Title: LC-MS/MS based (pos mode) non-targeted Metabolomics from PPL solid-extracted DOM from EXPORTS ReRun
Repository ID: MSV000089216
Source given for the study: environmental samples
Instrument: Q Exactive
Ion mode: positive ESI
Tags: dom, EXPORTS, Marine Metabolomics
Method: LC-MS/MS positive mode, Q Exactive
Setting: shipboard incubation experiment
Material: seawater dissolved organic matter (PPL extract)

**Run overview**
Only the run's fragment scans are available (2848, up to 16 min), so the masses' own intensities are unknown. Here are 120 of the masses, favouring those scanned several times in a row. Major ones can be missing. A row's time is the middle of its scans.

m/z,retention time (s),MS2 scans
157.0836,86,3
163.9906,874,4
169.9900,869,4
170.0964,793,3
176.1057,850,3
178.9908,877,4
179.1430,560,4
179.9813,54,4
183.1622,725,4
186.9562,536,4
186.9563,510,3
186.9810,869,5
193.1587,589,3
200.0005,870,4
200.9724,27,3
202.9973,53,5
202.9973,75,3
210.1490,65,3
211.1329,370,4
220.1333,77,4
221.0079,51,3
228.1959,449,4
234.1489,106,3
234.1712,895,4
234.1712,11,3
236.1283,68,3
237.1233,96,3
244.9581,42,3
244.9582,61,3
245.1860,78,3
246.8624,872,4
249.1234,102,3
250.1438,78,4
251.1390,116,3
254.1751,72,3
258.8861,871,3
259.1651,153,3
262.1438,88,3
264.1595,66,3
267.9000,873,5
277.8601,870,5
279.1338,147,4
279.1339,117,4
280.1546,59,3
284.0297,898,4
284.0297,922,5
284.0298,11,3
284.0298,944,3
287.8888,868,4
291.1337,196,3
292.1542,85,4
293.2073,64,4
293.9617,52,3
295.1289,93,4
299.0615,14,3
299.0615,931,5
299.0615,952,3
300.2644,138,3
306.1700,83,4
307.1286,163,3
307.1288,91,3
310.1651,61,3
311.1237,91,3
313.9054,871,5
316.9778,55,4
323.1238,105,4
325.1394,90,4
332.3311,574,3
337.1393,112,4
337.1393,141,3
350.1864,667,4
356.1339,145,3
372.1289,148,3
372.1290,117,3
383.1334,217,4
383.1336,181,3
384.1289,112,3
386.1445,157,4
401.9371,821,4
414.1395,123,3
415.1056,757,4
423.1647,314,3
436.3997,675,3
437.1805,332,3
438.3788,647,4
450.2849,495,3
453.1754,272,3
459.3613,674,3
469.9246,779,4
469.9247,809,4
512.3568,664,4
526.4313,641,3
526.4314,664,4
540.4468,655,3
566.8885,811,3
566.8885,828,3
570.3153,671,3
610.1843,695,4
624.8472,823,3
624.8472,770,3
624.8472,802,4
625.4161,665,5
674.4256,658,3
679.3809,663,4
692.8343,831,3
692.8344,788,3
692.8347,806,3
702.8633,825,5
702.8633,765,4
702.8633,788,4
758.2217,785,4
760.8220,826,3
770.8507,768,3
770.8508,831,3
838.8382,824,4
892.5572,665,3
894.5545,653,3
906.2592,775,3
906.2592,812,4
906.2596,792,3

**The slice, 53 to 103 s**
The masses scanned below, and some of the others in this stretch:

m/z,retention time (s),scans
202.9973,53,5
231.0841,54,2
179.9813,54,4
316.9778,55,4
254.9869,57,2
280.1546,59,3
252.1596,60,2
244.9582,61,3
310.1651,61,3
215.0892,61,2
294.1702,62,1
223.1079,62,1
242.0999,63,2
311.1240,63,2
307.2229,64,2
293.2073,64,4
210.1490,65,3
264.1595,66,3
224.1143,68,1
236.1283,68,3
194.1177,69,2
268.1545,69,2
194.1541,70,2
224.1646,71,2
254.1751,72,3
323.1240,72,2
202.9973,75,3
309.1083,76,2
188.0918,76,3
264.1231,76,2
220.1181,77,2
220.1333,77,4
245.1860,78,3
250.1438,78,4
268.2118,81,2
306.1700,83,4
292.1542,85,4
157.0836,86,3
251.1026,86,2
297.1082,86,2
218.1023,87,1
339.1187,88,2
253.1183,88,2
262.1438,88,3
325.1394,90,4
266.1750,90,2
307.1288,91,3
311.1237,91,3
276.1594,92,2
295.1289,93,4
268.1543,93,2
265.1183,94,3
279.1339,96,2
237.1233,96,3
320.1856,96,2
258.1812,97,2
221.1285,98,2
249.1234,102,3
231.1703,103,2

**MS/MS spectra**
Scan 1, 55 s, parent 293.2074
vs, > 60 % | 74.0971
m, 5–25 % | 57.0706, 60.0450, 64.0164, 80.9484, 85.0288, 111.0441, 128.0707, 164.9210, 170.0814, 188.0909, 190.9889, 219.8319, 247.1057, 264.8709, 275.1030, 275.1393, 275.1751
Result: Low-mass fragments fit 85.0288 C4H5O2+.

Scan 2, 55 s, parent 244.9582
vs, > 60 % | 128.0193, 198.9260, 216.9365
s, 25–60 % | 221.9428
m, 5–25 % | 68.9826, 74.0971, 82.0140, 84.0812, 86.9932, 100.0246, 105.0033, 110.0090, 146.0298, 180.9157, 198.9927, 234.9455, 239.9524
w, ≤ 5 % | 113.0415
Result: Likely inorganic or metal-containing ion. (p = 0.80)

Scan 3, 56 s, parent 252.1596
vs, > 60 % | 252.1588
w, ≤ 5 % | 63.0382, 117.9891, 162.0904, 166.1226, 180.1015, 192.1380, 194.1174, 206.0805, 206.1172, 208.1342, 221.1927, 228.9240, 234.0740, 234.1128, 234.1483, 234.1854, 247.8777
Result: Ion formula C14H22NO3+; adduct and structure open. A better scan would help confirm this.

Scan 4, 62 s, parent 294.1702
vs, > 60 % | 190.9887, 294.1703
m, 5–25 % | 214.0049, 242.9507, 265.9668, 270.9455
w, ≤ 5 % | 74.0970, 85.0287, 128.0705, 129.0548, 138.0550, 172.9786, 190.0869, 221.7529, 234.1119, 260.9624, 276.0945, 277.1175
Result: Best ion formula, uncertain: C16H24NO4+. This ion alone may not settle the call.

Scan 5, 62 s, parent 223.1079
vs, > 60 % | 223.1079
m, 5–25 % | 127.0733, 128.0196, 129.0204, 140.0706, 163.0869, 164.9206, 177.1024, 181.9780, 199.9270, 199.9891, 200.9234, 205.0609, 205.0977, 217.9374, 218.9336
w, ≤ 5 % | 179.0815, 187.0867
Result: Best ion formula, uncertain: C11H15N2O3+.

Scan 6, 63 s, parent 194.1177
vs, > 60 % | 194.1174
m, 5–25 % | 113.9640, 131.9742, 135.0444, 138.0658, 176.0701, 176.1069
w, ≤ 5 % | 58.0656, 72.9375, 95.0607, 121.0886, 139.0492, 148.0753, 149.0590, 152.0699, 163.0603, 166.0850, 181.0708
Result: Best ion formula, uncertain: C11H16NO2+.

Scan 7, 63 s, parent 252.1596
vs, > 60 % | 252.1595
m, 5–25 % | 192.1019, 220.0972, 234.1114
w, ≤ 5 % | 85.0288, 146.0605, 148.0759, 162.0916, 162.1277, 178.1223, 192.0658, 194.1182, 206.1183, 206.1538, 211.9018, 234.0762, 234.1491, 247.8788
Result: Ion formula C14H22NO3+; adduct and structure open. A better scan would help confirm this. (p = 0.91).
Peak assignments: 85.0288 C4H5O2+; 148.0759 C9H10NO+; 162.0916 C10H12NO+ loss of C4H10O2; 162.1277 C11H16N+ loss of C3H6O3; 178.1223 C11H16NO+ loss of C3H6O2; 192.1019 C11H14NO2+ loss of C3H8O; 194.1182 C11H16NO2+ loss of C3H6O; 206.1183 C12H16NO2+ loss of C2H6O; 206.1538 C13H20NO+ loss of CH2O2; 234.1491 C14H20NO2+ loss of H2O; 252.1595 C14H22NO3+ (precursor)

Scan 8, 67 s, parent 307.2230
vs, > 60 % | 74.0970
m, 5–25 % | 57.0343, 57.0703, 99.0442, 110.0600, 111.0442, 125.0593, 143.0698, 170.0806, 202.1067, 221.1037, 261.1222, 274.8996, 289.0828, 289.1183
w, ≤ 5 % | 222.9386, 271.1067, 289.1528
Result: Low-mass fragments fit 99.0442 C5H7O2+, 74.0970 C4H12N+, 57.0703 C4H9+. Tentative formulas, best first: C14H31N2O5+, score 0.12.

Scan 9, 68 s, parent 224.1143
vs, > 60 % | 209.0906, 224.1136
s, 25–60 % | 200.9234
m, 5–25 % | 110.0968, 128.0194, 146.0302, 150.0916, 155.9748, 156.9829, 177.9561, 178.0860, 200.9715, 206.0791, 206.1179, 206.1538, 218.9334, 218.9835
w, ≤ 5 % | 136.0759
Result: Best ion formula, uncertain: C9H14N5O2+. A better scan would help confirm this.

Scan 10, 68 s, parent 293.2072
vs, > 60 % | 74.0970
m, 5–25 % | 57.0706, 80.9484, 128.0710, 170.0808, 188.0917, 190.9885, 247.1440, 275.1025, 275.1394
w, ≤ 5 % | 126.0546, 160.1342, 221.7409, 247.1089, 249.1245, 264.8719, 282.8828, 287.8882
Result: Low-mass fragments fit 74.0970 C4H12N+. Tentative formulas, best first: C13H29N2O5+, score 0.08.

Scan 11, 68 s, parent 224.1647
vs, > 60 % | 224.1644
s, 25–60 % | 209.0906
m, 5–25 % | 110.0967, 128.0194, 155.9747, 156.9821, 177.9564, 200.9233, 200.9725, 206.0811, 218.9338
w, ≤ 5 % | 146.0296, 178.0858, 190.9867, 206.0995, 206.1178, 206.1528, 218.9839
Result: Best ion formula, uncertain: C13H22NO2+. A better scan would help confirm this.

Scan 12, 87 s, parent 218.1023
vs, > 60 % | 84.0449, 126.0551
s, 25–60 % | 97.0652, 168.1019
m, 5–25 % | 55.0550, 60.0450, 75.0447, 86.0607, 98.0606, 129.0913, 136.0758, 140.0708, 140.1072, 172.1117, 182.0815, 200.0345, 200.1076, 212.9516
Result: Ion C9H16NO5+, likely [M+H]+ of C9H15NO5; structure open. (p = 0.79).
Peak assignments: 55.0550 C4H7+; 60.0450 C2H6NO+; 75.0447 C3H7O2+; 84.0449 C4H6NO+; 86.0607 C4H8NO+; 97.0652 C6H9O+; 98.0606 C5H8NO+; 126.0551 C6H8NO2+ loss of C3H8O3; 129.0913 C7H13O2+ loss of C2H3NO3; 136.0758 C8H10NO+; 140.0708 C7H10NO2+ loss of C2H6O3; 140.1072 C8H14NO+ loss of CH2O4; 182.0815 C9H12NO3+ loss of 2 H2O

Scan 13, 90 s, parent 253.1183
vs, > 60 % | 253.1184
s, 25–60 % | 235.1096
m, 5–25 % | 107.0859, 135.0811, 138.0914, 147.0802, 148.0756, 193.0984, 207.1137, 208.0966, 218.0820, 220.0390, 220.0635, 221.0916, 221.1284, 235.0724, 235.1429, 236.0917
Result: Best ion formula, uncertain: C12H17N2O4+. (p = 0.84).
Peak assignments: 107.0859 C8H11+; 135.0811 C9H11O+; 138.0914 C8H12NO+; 147.0802 C10H11O+; 148.0756 C9H10NO+; 193.0984 C10H13N2O2+ loss of C2H4O2; 207.1137 C11H15N2O2+ loss of CH2O2; 208.0966 C11H14NO3+ loss of CH3NO; 218.0820 C12H12NO3+ loss of H2O + NH3; 221.0916 C11H13N2O3+ loss of CH4O; 236.0917 C12H14NO4+ loss of NH3; 253.1184 C12H17N2O4+ (precursor)
Candidates for C12H16N2O4 [M+H]+, with the chance of each: 0.13 3-Hydroxyhexobarbital, CN1C(=O)N(O)C(=O)C(C)(C2=CCCCC2)C1=O; 0.05 3-[4-(2,5-dioxopyrrolidin-3-yl)butyl]pyrrolidine-2,5-dione, O=C1CC(CCCCC2CC(=O)NC2=O)C(=O)N1; 0.04 3-ethyl-2,5-pyrazinedipropanoic acid, CCc1nc(CCC(=O)O)cnc1CCC(=O)O; 0.78 other

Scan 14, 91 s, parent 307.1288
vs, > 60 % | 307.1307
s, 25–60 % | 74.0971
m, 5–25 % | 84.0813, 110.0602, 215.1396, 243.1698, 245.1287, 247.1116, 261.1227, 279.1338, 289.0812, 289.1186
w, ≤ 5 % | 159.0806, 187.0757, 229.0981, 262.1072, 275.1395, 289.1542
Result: Best ion formula, uncertain: C15H19N2O5+. (p = 0.72).
Peak assignments: 74.0971 C4H12N+; 84.0813 C5H10N+; 110.0602 C6H8NO+; 159.0806 C11H11O+; 187.0757 C12H11O2+; 229.0981 C13H13N2O2+ loss of C2H6O3; 245.1287 C14H17N2O2+ loss of CH2O3; 262.1072 C14H16NO4+ loss of CH3NO; 279.1338 C14H19N2O4+ loss of CO; 289.1186 C15H17N2O4+ loss of H2O; 307.1307 C15H19N2O5+ (precursor)

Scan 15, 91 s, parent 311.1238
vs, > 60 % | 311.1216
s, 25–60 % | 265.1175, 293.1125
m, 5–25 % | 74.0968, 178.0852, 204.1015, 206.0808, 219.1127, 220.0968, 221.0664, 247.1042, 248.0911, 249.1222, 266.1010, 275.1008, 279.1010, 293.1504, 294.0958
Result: Low-mass fragments fit 74.0968 C4H12N+.

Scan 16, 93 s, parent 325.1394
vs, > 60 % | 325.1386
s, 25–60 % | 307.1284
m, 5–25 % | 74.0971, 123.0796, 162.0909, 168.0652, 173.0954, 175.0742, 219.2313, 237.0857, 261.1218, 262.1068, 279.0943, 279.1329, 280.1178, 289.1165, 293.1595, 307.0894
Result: Best ion formula, uncertain: C15H21N2O6+.

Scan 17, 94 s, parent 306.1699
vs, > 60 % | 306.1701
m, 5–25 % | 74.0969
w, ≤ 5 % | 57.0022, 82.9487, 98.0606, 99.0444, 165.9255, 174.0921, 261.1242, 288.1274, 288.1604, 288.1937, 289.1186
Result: Best ion formula, uncertain: C17H24NO4+. (p = 0.73).
Peak assignments: 74.0969 C4H12N+; 98.0606 C5H8NO+; 99.0444 C5H7O2+; 174.0921 C11H12NO+; 288.1604 C17H22NO3+ loss of H2O; 306.1701 C17H24NO4+ (precursor)

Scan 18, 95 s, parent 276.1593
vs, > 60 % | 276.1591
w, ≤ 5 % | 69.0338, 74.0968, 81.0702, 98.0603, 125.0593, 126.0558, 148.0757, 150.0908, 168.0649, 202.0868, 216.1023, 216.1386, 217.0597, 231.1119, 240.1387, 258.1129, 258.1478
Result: Best ion formula, uncertain: C16H22NO3+. (p = 0.76).
Peak assignments: 69.0338 C4H5O+; 74.0968 C4H12N+; 81.0702 C6H9+; 98.0603 C5H8NO+; 125.0593 C7H9O2+; 126.0558 C6H8NO2+; 148.0757 C9H10NO+; 150.0908 C9H12NO+; 168.0649 C8H10NO3+; 202.0868 C12H12NO2+ loss of C4H10O; 216.1023 C13H14NO2+ loss of C3H8O; 216.1386 C14H18NO+ loss of C2H4O2; 240.1387 C16H18NO+ loss of 2 H2O; 276.1591 C16H22NO3+ (precursor)

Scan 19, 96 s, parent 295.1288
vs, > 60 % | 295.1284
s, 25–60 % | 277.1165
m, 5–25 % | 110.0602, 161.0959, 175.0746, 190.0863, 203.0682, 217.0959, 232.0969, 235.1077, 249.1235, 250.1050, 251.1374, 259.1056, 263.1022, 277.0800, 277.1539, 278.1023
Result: Ion formula C14H19N2O5+; adduct and structure open. (p = 1.00).
Peak assignments: 110.0602 C6H8NO+; 161.0959 C11H13O+; 190.0863 C11H12NO2+; 232.0969 C13H14NO3+ loss of CH5NO2; 235.1077 C12H15N2O3+ loss of C2H4O2; 249.1235 C13H17N2O3+ loss of CH2O2; 263.1022 C13H15N2O4+ loss of CH4O; 278.1023 C14H16NO5+ loss of NH3; 295.1284 C14H19N2O5+ (precursor)

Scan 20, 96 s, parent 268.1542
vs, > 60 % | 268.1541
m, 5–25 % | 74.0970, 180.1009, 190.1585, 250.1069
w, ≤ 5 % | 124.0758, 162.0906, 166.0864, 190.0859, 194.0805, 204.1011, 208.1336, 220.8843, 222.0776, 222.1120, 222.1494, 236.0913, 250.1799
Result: Ion C14H22NO4+, likely [M+H]+ of C14H21NO4; structure open. (p = 0.72).
Peak assignments: 74.0970 C4H12N+; 124.0758 C7H10NO+; 166.0864 C9H12NO2+; 190.0859 C11H12NO2+; 190.1585 C13H20N+ loss of CH2O4; 208.1336 C12H18NO2+ loss of C2H4O2; 222.1120 C12H16NO3+ loss of C2H6O; 222.1494 C13H20NO2+ loss of CH2O2; 268.1541 C14H22NO4+ (precursor)

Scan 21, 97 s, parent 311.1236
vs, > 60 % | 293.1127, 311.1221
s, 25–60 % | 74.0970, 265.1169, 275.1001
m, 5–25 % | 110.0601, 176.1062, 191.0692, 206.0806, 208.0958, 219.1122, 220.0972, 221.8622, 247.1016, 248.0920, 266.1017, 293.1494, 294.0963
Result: Precursor loses H2O to 293.1127, CH3NO to 266.1017. Low-mass fragments fit 110.0601 C6H8NO+, 74.0970 C4H12N+.

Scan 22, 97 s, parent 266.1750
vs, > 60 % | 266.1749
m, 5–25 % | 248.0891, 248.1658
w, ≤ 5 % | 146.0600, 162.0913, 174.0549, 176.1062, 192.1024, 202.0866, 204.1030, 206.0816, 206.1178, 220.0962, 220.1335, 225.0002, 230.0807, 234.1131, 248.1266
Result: Best ion formula, uncertain: C15H24NO3+.

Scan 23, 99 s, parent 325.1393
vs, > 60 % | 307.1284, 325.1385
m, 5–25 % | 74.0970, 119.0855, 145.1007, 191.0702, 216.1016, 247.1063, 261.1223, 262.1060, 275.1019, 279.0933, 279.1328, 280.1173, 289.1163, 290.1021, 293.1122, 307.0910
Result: Best ion formula, uncertain: C15H21N2O6+.

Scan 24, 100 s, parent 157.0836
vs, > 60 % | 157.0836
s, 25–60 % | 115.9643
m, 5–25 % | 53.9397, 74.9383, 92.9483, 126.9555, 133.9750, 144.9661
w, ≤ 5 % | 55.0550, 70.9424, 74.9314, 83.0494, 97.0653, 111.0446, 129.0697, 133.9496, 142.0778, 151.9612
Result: Low-mass fragments fit 111.0446 C6H7O2+, 83.0494 C5H7O+.

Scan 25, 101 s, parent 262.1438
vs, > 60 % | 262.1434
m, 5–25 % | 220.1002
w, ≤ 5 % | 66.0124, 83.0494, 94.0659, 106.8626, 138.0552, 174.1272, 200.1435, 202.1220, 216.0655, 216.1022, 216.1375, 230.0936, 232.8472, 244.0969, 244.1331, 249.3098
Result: Ion C15H20NO3+, likely [M+H]+ of C15H19NO3; structure open.

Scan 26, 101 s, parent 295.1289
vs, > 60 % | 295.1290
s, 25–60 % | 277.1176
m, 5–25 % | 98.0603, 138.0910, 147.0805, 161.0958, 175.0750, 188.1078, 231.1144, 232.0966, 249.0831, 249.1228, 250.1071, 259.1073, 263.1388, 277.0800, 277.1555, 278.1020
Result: Ion formula C14H19N2O5+; adduct and structure open. (p = 1.00).
Peak assignments: 98.0603 C5H8NO+; 138.0910 C8H12NO+; 147.0805 C10H11O+; 161.0958 C11H13O+; 175.0750 C11H11O2+; 188.1078 C12H14NO+; 232.0966 C13H14NO3+ loss of CH5NO2; 249.1228 C13H17N2O3+ loss of CH2O2; 250.1071 C13H16NO4+ loss of CH3NO; 259.1073 C14H15N2O3+ loss of 2 H2O; 278.1020 C14H16NO5+ loss of NH3; 295.1290 C14H19N2O5+ (precursor)

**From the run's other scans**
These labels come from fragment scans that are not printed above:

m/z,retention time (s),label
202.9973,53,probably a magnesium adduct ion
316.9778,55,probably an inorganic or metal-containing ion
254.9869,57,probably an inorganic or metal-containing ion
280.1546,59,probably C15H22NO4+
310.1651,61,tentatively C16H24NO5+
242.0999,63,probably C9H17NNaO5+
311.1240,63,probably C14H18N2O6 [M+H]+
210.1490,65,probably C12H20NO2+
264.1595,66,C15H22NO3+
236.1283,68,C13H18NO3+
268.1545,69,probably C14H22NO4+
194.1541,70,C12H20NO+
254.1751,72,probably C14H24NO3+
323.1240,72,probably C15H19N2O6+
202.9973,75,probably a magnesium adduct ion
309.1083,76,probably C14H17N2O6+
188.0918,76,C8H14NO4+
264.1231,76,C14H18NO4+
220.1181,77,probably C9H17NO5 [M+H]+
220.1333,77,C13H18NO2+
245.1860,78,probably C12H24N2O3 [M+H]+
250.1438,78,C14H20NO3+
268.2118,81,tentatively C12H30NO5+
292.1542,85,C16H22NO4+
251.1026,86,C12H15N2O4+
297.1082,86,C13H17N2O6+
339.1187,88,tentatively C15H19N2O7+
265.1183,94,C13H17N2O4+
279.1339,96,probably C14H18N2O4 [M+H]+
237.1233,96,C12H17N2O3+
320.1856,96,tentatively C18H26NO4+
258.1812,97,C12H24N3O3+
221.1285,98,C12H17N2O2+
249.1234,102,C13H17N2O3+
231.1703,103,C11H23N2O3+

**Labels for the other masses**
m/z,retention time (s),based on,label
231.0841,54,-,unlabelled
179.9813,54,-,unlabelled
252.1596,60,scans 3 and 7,probably C14H22NO3+
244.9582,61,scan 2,probably an inorganic or metal-containing ion
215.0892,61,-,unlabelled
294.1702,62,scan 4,tentatively C16H24NO4+
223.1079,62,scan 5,tentatively C11H15N2O3+
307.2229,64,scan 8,unlabelled
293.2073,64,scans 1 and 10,unlabelled
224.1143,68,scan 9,tentatively C9H14N5O2+
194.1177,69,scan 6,tentatively C11H16NO2+
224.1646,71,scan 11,tentatively C13H22NO2+
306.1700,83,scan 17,tentatively C17H24NO4+
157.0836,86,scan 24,unlabelled
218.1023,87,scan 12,probably C9H15NO5 [M+H]+
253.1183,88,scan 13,tentatively C12H17N2O4+
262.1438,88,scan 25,probably C15H19NO3 [M+H]+
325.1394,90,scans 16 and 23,tentatively C15H21N2O6+
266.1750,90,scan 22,tentatively C15H24NO3+
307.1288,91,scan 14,tentatively C15H19N2O5+
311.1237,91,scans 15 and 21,unlabelled
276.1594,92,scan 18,tentatively C16H22NO3+
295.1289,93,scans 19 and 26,C14H19N2O5+
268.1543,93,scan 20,probably C14H21NO4 [M+H]+